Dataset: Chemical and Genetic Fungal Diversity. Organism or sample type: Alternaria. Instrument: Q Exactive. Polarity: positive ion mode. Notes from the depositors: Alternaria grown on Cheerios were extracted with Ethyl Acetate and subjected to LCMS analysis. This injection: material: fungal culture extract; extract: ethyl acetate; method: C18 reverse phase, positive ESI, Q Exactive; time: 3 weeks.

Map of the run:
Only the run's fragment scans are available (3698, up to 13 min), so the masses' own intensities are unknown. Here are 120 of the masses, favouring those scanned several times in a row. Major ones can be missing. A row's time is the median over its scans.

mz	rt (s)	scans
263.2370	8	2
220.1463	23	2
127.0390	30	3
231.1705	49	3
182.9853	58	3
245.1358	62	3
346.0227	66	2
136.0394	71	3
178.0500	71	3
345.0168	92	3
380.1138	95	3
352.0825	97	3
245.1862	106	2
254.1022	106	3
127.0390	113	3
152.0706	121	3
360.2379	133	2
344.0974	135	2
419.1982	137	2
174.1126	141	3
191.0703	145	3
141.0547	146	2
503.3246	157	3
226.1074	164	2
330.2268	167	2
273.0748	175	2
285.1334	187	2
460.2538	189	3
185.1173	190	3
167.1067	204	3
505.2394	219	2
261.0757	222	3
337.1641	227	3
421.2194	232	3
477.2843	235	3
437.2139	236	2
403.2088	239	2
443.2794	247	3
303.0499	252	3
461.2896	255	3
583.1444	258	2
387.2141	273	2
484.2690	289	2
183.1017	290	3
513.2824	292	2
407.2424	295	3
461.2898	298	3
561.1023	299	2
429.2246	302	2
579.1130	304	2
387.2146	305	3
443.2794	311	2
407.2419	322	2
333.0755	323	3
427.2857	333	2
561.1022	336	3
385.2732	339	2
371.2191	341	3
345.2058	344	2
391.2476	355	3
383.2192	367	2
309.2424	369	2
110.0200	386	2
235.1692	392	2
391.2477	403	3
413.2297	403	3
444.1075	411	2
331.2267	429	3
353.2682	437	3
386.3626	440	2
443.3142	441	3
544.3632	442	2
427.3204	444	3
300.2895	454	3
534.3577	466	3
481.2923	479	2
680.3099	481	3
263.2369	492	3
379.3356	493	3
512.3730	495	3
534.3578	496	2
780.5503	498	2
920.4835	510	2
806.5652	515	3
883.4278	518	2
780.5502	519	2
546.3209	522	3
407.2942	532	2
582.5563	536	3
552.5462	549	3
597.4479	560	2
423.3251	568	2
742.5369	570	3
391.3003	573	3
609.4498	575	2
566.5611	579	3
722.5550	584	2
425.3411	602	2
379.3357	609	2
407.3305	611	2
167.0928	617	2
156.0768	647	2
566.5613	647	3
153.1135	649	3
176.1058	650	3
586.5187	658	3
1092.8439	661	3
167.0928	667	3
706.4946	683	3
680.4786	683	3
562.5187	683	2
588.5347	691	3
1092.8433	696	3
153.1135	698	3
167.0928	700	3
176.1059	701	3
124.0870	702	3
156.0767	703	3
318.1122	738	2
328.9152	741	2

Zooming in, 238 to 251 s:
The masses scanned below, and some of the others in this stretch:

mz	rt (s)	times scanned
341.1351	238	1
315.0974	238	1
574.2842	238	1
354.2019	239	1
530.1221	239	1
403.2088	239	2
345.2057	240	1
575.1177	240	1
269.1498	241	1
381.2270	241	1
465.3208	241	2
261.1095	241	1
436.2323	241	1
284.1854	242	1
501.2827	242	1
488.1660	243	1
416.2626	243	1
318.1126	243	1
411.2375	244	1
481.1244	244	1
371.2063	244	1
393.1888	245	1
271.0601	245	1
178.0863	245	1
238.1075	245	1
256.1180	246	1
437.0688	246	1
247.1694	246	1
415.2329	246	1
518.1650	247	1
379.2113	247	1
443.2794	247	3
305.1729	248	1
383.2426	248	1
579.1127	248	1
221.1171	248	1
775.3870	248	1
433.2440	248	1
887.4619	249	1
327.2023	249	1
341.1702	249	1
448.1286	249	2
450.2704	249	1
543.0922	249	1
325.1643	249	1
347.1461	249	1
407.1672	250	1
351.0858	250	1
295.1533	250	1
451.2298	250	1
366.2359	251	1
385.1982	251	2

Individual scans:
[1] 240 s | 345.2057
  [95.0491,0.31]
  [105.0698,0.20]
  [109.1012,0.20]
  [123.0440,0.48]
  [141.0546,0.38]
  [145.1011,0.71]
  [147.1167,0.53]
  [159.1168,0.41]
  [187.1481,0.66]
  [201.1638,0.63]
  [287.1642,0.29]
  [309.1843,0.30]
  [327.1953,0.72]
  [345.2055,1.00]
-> Composition C21H29O4+; not identified further.
Fragment ions: 95.0491 = C6H7O+ | 105.0698 = C8H9+ | 109.1012 = C8H13+ | 123.0440 = C7H7O2+ | 141.0546 = C7H9O3+ | 145.1011 = C11H13+ | 147.1167 = C11H15+ | 159.1168 = C12H15+ | 187.1481 = C14H19+ | 201.1638 = C15H21+ | 287.1642 = C18H23O3+ loss of C3H6O | 309.1843 = C21H25O2+ loss of 2 H2O | 327.1953 = C21H27O3+ loss of H2O | 345.2055 = C21H29O4+ (precursor)

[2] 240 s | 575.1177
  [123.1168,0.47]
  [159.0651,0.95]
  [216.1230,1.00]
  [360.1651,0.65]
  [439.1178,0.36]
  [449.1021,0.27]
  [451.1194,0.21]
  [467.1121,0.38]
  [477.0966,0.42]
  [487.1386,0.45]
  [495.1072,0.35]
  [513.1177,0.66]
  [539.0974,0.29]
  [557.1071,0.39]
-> Mass differences fit H2O to 557.1071, 2 H2O to 539.0974. Small ions: 159.0651 C7H11O4+, 123.1168 C9H15+.

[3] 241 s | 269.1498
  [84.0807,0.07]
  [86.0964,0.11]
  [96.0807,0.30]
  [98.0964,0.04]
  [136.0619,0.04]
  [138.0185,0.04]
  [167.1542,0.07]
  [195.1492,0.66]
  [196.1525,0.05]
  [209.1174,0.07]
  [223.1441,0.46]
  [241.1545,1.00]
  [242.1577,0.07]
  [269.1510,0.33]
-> C13H21N2O4+; most likely C13H20N2O4 as [M+H]+. No structure assigned.
Structure candidates for C13H20N2O4 [M+H]+, most likely first: 0.25 Gramipiperazine B, CCC(C)C1NC(=O)C2CCCC(C(=O)O)N2C1=O | 0.03 CC(C)CC1NC(=O)C2CCCC(C(=O)O)N2C1=O (in silico) | 0.72 other
Fragment ions: 84.0807 = C5H10N+ | 86.0964 = C5H12N+ | 96.0807 = C6H10N+ | 138.0185 = C6H4NO3+ | 167.1542 = C10H19N2+ | 195.1492 = C11H19N2O+ loss of C2H2O3 | 209.1174 = C12H17O3+ loss of CH4N2O | 223.1441 = C12H19N2O2+ loss of CH2O2 | 241.1545 = C12H21N2O3+ loss of CO | 269.1510 = C13H21N2O4+ (precursor)

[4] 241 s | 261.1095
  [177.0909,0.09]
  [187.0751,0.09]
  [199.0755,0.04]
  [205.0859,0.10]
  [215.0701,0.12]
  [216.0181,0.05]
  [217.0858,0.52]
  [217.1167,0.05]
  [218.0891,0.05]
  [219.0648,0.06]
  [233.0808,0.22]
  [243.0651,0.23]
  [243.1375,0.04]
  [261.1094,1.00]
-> Likely calcium adduct ion: CaC7H22N2O4Na+.

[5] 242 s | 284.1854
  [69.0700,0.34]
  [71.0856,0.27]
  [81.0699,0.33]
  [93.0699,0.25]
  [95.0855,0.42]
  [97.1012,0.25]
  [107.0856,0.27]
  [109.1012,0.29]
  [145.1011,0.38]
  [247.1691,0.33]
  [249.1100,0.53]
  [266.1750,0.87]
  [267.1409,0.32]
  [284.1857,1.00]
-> Composition C15H26NO4+; not identified further.
Fragment ions: 69.0700 = C5H9+ | 71.0856 = C5H11+ | 81.0699 = C6H9+ | 93.0699 = C7H9+ | 95.0855 = C7H11+ | 97.1012 = C7H13+ | 107.0856 = C8H11+ | 109.1012 = C8H13+ | 145.1011 = C11H13+ | 266.1750 = C15H24NO3+ loss of H2O | 284.1857 = C15H26NO4+ (precursor)

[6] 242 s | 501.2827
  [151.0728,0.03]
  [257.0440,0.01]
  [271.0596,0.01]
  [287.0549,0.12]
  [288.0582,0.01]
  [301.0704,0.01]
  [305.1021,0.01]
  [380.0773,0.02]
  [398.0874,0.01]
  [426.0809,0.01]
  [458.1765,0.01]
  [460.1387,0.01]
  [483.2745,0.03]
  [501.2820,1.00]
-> Best ion formula, uncertain: C27H42NaO7+. A better scan would help confirm this.

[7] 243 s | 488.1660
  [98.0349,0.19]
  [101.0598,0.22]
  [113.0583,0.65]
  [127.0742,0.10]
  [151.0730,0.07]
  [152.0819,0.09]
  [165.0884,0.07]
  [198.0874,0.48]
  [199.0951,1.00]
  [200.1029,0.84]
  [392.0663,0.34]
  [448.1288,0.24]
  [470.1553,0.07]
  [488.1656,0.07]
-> Candidate ion formulas, none certain: C23H26N3O9+, score 0.64. Top candidate: [M+H]+ of C23H25N3O9. Assuming C23H26N3O9+: peaks explained: 470.1553 C23H24N3O8+, 200.1029 C8H14N3O3+, 198.0874 C8H12N3O3+, 152.0819 C7H10N3O+, 101.0598 C5H9O2+, 98.0349 C3H4N3O+.

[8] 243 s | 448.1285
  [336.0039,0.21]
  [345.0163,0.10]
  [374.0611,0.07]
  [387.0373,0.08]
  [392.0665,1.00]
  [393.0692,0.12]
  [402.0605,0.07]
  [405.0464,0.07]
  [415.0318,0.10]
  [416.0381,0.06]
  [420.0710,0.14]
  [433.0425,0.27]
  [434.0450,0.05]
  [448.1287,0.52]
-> Mass differences fit C4H8 to 392.0665.

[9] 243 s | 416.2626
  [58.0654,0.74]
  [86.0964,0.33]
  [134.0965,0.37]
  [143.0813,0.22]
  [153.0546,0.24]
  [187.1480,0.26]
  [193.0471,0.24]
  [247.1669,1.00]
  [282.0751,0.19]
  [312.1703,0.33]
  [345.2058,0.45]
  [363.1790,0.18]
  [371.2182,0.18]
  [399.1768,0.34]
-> Best ion formula, uncertain: C21H38NO7+. A better scan would help confirm this.
Fragment ions: 153.0546 = C8H9O3+ | 187.1480 = C14H19+ | 345.2058 = C21H29O4+

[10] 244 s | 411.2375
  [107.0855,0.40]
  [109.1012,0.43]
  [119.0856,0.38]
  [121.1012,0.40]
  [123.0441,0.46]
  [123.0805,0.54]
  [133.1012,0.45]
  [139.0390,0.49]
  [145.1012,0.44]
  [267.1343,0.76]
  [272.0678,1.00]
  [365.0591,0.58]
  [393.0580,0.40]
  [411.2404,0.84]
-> Small ions: 145.1012 C11H13+, 139.0390 C7H7O3+, 133.1012 C10H13+, 123.0805 C8H11O+, 123.0441 C7H7O2+, 119.0856 C9H11+, 109.1012 C8H13+, 107.0855 C8H11+.

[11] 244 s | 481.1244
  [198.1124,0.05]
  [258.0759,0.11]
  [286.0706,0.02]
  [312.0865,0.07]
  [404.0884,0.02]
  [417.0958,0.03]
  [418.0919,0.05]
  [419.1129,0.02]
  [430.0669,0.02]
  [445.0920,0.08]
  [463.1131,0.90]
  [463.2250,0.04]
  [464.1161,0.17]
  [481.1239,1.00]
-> Mass differences fit H2O to 463.1131. Candidate ion formulas, none certain: C24H21N2O9+, score 0.63. Assuming C24H21N2O9+: assigned ions: 463.1131 C24H19N2O8+, 418.0919 C23H16NO7+, 312.0865 C17H14NO5+, 258.0759 C14H12NO4+.

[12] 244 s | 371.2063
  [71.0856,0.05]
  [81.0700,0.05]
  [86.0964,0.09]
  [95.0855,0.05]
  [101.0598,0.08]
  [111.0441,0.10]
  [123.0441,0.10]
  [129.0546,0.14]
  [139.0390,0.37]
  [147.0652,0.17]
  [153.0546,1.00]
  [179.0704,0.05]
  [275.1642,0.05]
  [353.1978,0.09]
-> Likely metal adduct ion.

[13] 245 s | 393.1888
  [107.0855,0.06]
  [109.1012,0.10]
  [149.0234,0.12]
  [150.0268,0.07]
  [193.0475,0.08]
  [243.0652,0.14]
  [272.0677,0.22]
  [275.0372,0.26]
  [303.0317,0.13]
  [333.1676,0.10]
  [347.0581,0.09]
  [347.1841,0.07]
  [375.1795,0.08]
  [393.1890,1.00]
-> Mass differences fit H2O to 375.1795, CH2O2 to 347.1841, C2H4O2 to 333.1676. Small ions: 109.1012 C8H13+, 107.0855 C8H11+.

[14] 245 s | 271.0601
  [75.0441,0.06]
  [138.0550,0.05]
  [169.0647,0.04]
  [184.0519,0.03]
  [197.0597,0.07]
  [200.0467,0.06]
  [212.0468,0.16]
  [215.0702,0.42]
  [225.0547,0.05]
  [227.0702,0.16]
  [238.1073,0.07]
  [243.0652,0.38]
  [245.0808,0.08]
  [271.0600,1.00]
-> Composition C15H11O5+; not identified further.
Fragment ions: 169.0647 = C12H9O+ | 197.0597 = C13H9O2+ loss of C2H2O3 | 200.0467 = C12H8O3+• | 212.0468 = C13H8O3+• | 215.0702 = C13H11O3+ loss of C2O2 | 225.0547 = C14H9O3+ loss of CH2O2 | 227.0702 = C14H11O3+ loss of CO2 | 243.0652 = C14H11O4+ loss of CO | 271.0600 = C15H11O5+ (precursor)

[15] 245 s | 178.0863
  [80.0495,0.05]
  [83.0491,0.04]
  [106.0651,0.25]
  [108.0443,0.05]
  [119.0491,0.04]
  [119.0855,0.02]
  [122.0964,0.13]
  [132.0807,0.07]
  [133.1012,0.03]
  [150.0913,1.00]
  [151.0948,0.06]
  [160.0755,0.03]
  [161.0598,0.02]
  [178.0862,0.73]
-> Level 3: related to the [M+H]+ ion of 6-Amino-2H-chromen-2-one, Nc1ccc2oc(=O)ccc2c1, with +CH4 (+16.0313 Da). (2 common, 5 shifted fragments) That gives C10H11NO2 ([M+H]+). Treat the relationship as a lead only.
Fragment ions: 106.0651 = C7H8N+ loss of C3H4O2 | 122.0964 = C8H12N+ loss of C2O2 | 132.0807 = C9H10N+ loss of CH2O2 | 150.0913 = C9H12NO+ loss of CO | 160.0755 = C10H10NO+ loss of H2O | 178.0862 = C10H12NO2+ (precursor)

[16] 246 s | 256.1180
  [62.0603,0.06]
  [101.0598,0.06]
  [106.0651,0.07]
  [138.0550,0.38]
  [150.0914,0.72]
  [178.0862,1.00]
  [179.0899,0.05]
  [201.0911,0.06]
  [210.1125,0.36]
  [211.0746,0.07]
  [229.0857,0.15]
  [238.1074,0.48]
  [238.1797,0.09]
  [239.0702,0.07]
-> C12H18NO5+; most likely C12H17NO5 as [M+H]+. No structure assigned.
Fragment ions: 62.0603 = C2H8NO+ | 101.0598 = C5H9O2+ | 106.0651 = C7H8N+ | 138.0550 = C7H8NO2+ | 150.0914 = C9H12NO+ | 178.0862 = C10H12NO2+ loss of C2H6O3 | 210.1125 = C11H16NO3+ loss of CH2O2 | 238.1074 = C12H16NO4+ loss of H2O

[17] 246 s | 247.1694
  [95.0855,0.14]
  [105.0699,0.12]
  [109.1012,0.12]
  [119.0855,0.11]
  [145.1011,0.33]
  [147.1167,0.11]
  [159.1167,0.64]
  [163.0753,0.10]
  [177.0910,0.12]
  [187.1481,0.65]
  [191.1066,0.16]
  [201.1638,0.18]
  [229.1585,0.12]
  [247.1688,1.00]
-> Composition C16H23O2+; not identified further.
Fragment ions: 95.0855 = C7H11+ | 105.0699 = C8H9+ | 109.1012 = C8H13+ | 119.0855 = C9H11+ | 145.1011 = C11H13+ | 147.1167 = C11H15+ | 159.1167 = C12H15+ loss of C4H8O2 | 163.0753 = C10H11O2+ loss of C6H12 | 177.0910 = C11H13O2+ loss of C5H10 | 187.1481 = C14H19+ loss of C2H4O2 | 191.1066 = C12H15O2+ loss of C4H8 | 201.1638 = C15H21+ loss of CH2O2 | 229.1585 = C16H21O+ loss of H2O | 247.1688 = C16H23O2+ (precursor)

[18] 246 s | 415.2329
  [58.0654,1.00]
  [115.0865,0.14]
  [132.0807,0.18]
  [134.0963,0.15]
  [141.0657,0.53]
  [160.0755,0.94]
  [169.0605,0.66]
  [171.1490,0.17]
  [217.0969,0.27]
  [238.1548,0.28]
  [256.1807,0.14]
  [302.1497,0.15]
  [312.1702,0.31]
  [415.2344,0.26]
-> Tentatively Tentoxin, CC(C)CC1NC(=O)C(C)N(C)C(=O)CNC(=O)C(=Cc2ccccc2)N(C)C1=O or a related isomer (C22H30N4O4, [M+H]+).
Fragment ions: 58.0654 = C3H8N+ | 115.0865 = C5H11N2O+ | 132.0807 = C9H10N+ | 134.0963 = C9H12N+ | 141.0657 = C6H9N2O2+ | 160.0755 = C10H10NO+ | 169.0605 = C7H9N2O3+ | 171.1490 = C9H19N2O+ | 217.0969 = C12H13N2O2+ | 238.1548 = C12H20N3O2+ | 256.1807 = C16H22N3+ | 302.1497 = C16H20N3O3+ | 312.1702 = C18H22N3O2+ | 415.2344 = C22H31N4O4+ (precursor)

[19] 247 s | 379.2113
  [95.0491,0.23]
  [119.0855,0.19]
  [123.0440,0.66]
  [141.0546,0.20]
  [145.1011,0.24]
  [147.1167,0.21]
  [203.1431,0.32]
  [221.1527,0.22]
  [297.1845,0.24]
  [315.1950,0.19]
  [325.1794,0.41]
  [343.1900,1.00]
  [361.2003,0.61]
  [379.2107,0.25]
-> Composition C21H31O6+; not identified further.
Fragment ions: 95.0491 = C6H7O+ | 119.0855 = C9H11+ | 123.0440 = C7H7O2+ | 141.0546 = C7H9O3+ | 145.1011 = C11H13+ | 147.1167 = C11H15+ | 203.1431 = C14H19O+ | 221.1527 = C14H21O2+ | 297.1845 = C20H25O2+ | 315.1950 = C20H27O3+ loss of CH2O2 + H2O | 325.1794 = C21H25O3+ loss of 3 H2O | 343.1900 = C21H27O4+ loss of 2 H2O | 361.2003 = C21H29O5+ loss of H2O | 379.2107 = C21H31O6+ (precursor)

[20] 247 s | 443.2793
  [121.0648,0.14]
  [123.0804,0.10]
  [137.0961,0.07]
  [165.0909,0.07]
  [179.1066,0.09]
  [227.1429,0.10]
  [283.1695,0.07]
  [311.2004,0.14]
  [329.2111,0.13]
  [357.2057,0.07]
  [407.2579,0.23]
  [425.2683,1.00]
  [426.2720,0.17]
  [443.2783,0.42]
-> Composition C27H39O5+; not identified further.
Fragment ions: 121.0648 = C8H9O+ | 123.0804 = C8H11O+ | 137.0961 = C9H13O+ | 165.0909 = C10H13O2+ | 179.1066 = C11H15O2+ | 227.1429 = C16H19O+ | 283.1695 = C19H23O2+ | 311.2004 = C21H27O2+ | 329.2111 = C21H29O3+ | 357.2057 = C22H29O4+ loss of C5H10O | 407.2579 = C27H35O3+ loss of 2 H2O | 425.2683 = C27H37O4+ loss of H2O | 443.2783 = C27H39O5+ (precursor)

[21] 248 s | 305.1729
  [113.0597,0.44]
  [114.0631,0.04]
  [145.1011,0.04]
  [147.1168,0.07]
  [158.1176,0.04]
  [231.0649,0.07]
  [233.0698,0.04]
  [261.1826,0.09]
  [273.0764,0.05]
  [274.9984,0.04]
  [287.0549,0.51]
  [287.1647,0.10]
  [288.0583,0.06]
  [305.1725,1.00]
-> Composition C16H26NaO4+; not identified further. A better scan would help confirm this.

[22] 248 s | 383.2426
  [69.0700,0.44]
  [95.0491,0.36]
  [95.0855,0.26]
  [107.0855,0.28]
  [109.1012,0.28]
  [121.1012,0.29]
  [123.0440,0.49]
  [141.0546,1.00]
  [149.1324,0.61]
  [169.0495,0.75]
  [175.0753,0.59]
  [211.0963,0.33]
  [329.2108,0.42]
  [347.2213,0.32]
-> Composition C21H35O6+; not identified further.
Fragment ions: 69.0700 = C5H9+ | 95.0491 = C6H7O+ | 95.0855 = C7H11+ | 107.0855 = C8H11+ | 109.1012 = C8H13+ | 123.0440 = C7H7O2+ | 141.0546 = C7H9O3+ | 149.1324 = C11H17+ | 169.0495 = C8H9O4+ | 175.0753 = C11H11O2+ | 211.0963 = C11H15O4+ | 329.2108 = C21H29O3+ loss of 3 H2O | 347.2213 = C21H31O4+ loss of 2 H2O

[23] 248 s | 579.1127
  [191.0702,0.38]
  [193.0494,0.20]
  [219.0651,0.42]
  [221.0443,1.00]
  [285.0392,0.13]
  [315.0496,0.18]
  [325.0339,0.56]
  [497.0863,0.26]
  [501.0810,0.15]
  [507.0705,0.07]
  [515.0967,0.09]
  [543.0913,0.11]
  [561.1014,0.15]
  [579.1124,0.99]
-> Composition C29H23O13+; not identified further.
Fragment ions: 191.0702 = C11H11O3+ | 193.0494 = C10H9O4+ | 219.0651 = C12H11O4+ | 221.0443 = C11H9O5+ | 285.0392 = C15H9O6+ | 315.0496 = C16H11O7+ | 325.0339 = C17H9O7+ | 497.0863 = C28H17O9+ | 501.0810 = C27H17O10+ loss of C2H6O3 | 507.0705 = C29H15O9+ | 515.0967 = C28H19O10+ loss of CH2O2 + H2O | 543.0913 = C29H19O11+ loss of 2 H2O | 561.1014 = C29H21O12+ loss of H2O | 579.1124 = C29H23O13+ (precursor)

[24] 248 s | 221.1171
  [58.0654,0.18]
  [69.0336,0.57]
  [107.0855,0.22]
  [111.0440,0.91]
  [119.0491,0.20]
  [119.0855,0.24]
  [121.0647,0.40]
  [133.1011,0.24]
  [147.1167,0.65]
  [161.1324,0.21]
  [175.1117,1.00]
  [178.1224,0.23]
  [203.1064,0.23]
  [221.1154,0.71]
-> Composition C13H17O3+; not identified further.
Fragment ions: 69.0336 = C4H5O+ | 107.0855 = C8H11+ | 111.0440 = C6H7O2+ | 119.0491 = C8H7O+ | 119.0855 = C9H11+ | 121.0647 = C8H9O+ | 133.1011 = C10H13+ loss of C3H4O3 | 147.1167 = C11H15+ loss of C2H2O3 | 175.1117 = C12H15O+ loss of CH2O2 | 203.1064 = C13H15O2+ loss of H2O | 221.1154 = C13H17O3+ (precursor)

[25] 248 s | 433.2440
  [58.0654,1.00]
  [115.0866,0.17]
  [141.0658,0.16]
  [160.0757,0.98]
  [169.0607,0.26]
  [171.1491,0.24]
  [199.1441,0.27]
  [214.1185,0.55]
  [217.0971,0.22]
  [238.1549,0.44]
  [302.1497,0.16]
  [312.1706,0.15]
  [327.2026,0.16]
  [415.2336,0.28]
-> Tentatively CC(C)CC1NC(=O)C(C)N(C)C(=O)CNC(=O)C(C(O)c2ccccc2)N(C)C1=O or a related isomer (C22H32N4O5, [M+H]+). Class: Carboxylic acids and derivatives.
Fragment ions: 58.0654 = C3H8N+ | 115.0866 = C5H11N2O+ | 141.0658 = C6H9N2O2+ | 160.0757 = C10H10NO+ | 169.0607 = C7H9N2O3+ | 171.1491 = C9H19N2O+ | 199.1441 = C10H19N2O2+ | 214.1185 = C9H16N3O3+ | 217.0971 = C12H13N2O2+ | 238.1549 = C12H20N3O2+ | 302.1497 = C16H20N3O3+ | 312.1706 = C18H22N3O2+ | 327.2026 = C15H27N4O4+ | 415.2336 = C22H31N4O4+ loss of H2O

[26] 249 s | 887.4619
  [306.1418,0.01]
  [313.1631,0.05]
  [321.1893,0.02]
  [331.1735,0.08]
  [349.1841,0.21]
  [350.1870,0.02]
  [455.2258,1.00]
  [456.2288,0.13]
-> Appears at about the same time as scan 25, and together they fit one molecule, C22H32N4O5, as [M+H]+ there and [2M+Na]+ here. Tentatively CC(C)CC1NC(=O)C(C)N(C)C(=O)CNC(=O)C(C(O)c2ccccc2)N(C)C1=O or a related isomer (C22H32N4O5, [2M+Na]+). This ion alone may not settle the call.

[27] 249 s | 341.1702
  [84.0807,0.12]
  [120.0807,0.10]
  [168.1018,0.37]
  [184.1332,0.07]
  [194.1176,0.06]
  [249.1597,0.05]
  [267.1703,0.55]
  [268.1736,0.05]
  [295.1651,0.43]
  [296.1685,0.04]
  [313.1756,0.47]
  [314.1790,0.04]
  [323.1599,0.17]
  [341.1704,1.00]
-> C16H25N2O6+; most likely C16H24N2O6 as [M+H]+. No structure assigned.
Fragment ions: 84.0807 = C5H10N+ | 120.0807 = C8H10N+ | 168.1018 = C9H14NO2+ | 184.1332 = C10H18NO2+ | 194.1176 = C11H16NO2+ | 249.1597 = C14H21N2O2+ loss of C2H4O4 | 267.1703 = C14H23N2O3+ loss of C2H2O3 | 295.1651 = C15H23N2O4+ loss of CH2O2 | 313.1756 = C15H25N2O5+ loss of CO | 323.1599 = C16H23N2O5+ loss of H2O | 341.1704 = C16H25N2O6+ (precursor)

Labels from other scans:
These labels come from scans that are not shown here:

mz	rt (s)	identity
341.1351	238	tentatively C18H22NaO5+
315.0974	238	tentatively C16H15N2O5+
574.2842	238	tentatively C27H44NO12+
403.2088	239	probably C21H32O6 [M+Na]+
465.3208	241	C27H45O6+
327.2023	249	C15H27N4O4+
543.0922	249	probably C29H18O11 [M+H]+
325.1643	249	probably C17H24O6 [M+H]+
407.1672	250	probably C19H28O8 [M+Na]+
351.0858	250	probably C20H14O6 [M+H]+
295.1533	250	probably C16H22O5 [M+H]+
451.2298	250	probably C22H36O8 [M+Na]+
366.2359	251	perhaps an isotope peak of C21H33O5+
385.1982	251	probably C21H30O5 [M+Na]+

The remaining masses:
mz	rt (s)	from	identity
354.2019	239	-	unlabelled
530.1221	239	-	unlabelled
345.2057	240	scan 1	C21H29O4+
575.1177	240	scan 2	unlabelled
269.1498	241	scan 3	probably C13H20N2O4 [M+H]+
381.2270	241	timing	probably [M+H]+ of the molecule that gives 403.2088 (C21H32O6)
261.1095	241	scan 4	probably a calcium adduct ion
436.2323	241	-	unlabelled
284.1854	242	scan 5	C15H26NO4+
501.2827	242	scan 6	tentatively C27H42NaO7+
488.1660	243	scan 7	unlabelled
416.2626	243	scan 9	tentatively C21H38NO7+
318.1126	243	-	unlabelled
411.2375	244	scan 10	unlabelled
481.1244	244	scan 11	unlabelled
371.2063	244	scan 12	probably a metal adduct ion
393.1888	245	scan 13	unlabelled
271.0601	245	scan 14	C15H11O5+
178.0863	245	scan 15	probably C10H11NO2 [M+H]+
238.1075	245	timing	probably [M+H-H2O]+ of the molecule that gives 256.1180 (C12H17NO5)
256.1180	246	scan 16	probably C12H17NO5 [M+H]+
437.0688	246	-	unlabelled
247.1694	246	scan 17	C16H23O2+
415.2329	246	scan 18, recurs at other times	tentatively Tentoxin or an isomer, C22H30N4O4 [M+H]+ (perhaps background, or a peak's tail)
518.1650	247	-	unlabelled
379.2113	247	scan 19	C21H31O6+
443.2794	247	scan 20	C27H39O5+
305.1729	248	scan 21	probably C16H26NaO4+
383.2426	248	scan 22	C21H35O6+
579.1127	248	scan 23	C29H23O13+
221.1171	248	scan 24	C13H17O3+
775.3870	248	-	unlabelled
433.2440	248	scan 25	tentatively CC(C)CC1NC(=O)C(C)N(C)C(=O)CNC(=O)C(C(O)c2ccccc2)N(C)C1=O or an isomer, C22H32N4O5 [M+H]+
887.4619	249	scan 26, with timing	probably [2M+Na]+ of the molecule that gives 433.2440 (C22H32N4O5)
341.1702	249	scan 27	probably C16H24N2O6 [M+H]+
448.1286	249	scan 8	unlabelled
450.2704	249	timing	probably [M+NH4]+ of the molecule that gives 433.2440 (C22H32N4O5)
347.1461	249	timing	probably [M+Na]+ of the molecule that gives 325.1643 (C17H24O6)

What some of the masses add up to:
- At 239 s, 2 masses probably come from one molecule, C21H32O6: 403.2088 [M+Na]+ and 381.2270 [M+H]+.
- At 246 s, 2 masses probably come from one molecule, C12H17NO5: 256.1180 [M+H]+ and 238.1075 [M+H-H2O]+.
- At 248 s, 3 masses probably come from one molecule, tentatively CC(C)CC1NC(=O)C(C)N(C)C(=O)CNC(=O)C(C(O)c2ccccc2)N(C)C1=O or an isomer (C22H32N4O5): 433.2440 [M+H]+, 450.2704 [M+NH4]+ and 887.4619 [2M+Na]+.
- At 249 s, 2 masses probably come from one molecule, C17H24O6: 325.1643 [M+H]+ and 347.1461 [M+Na]+.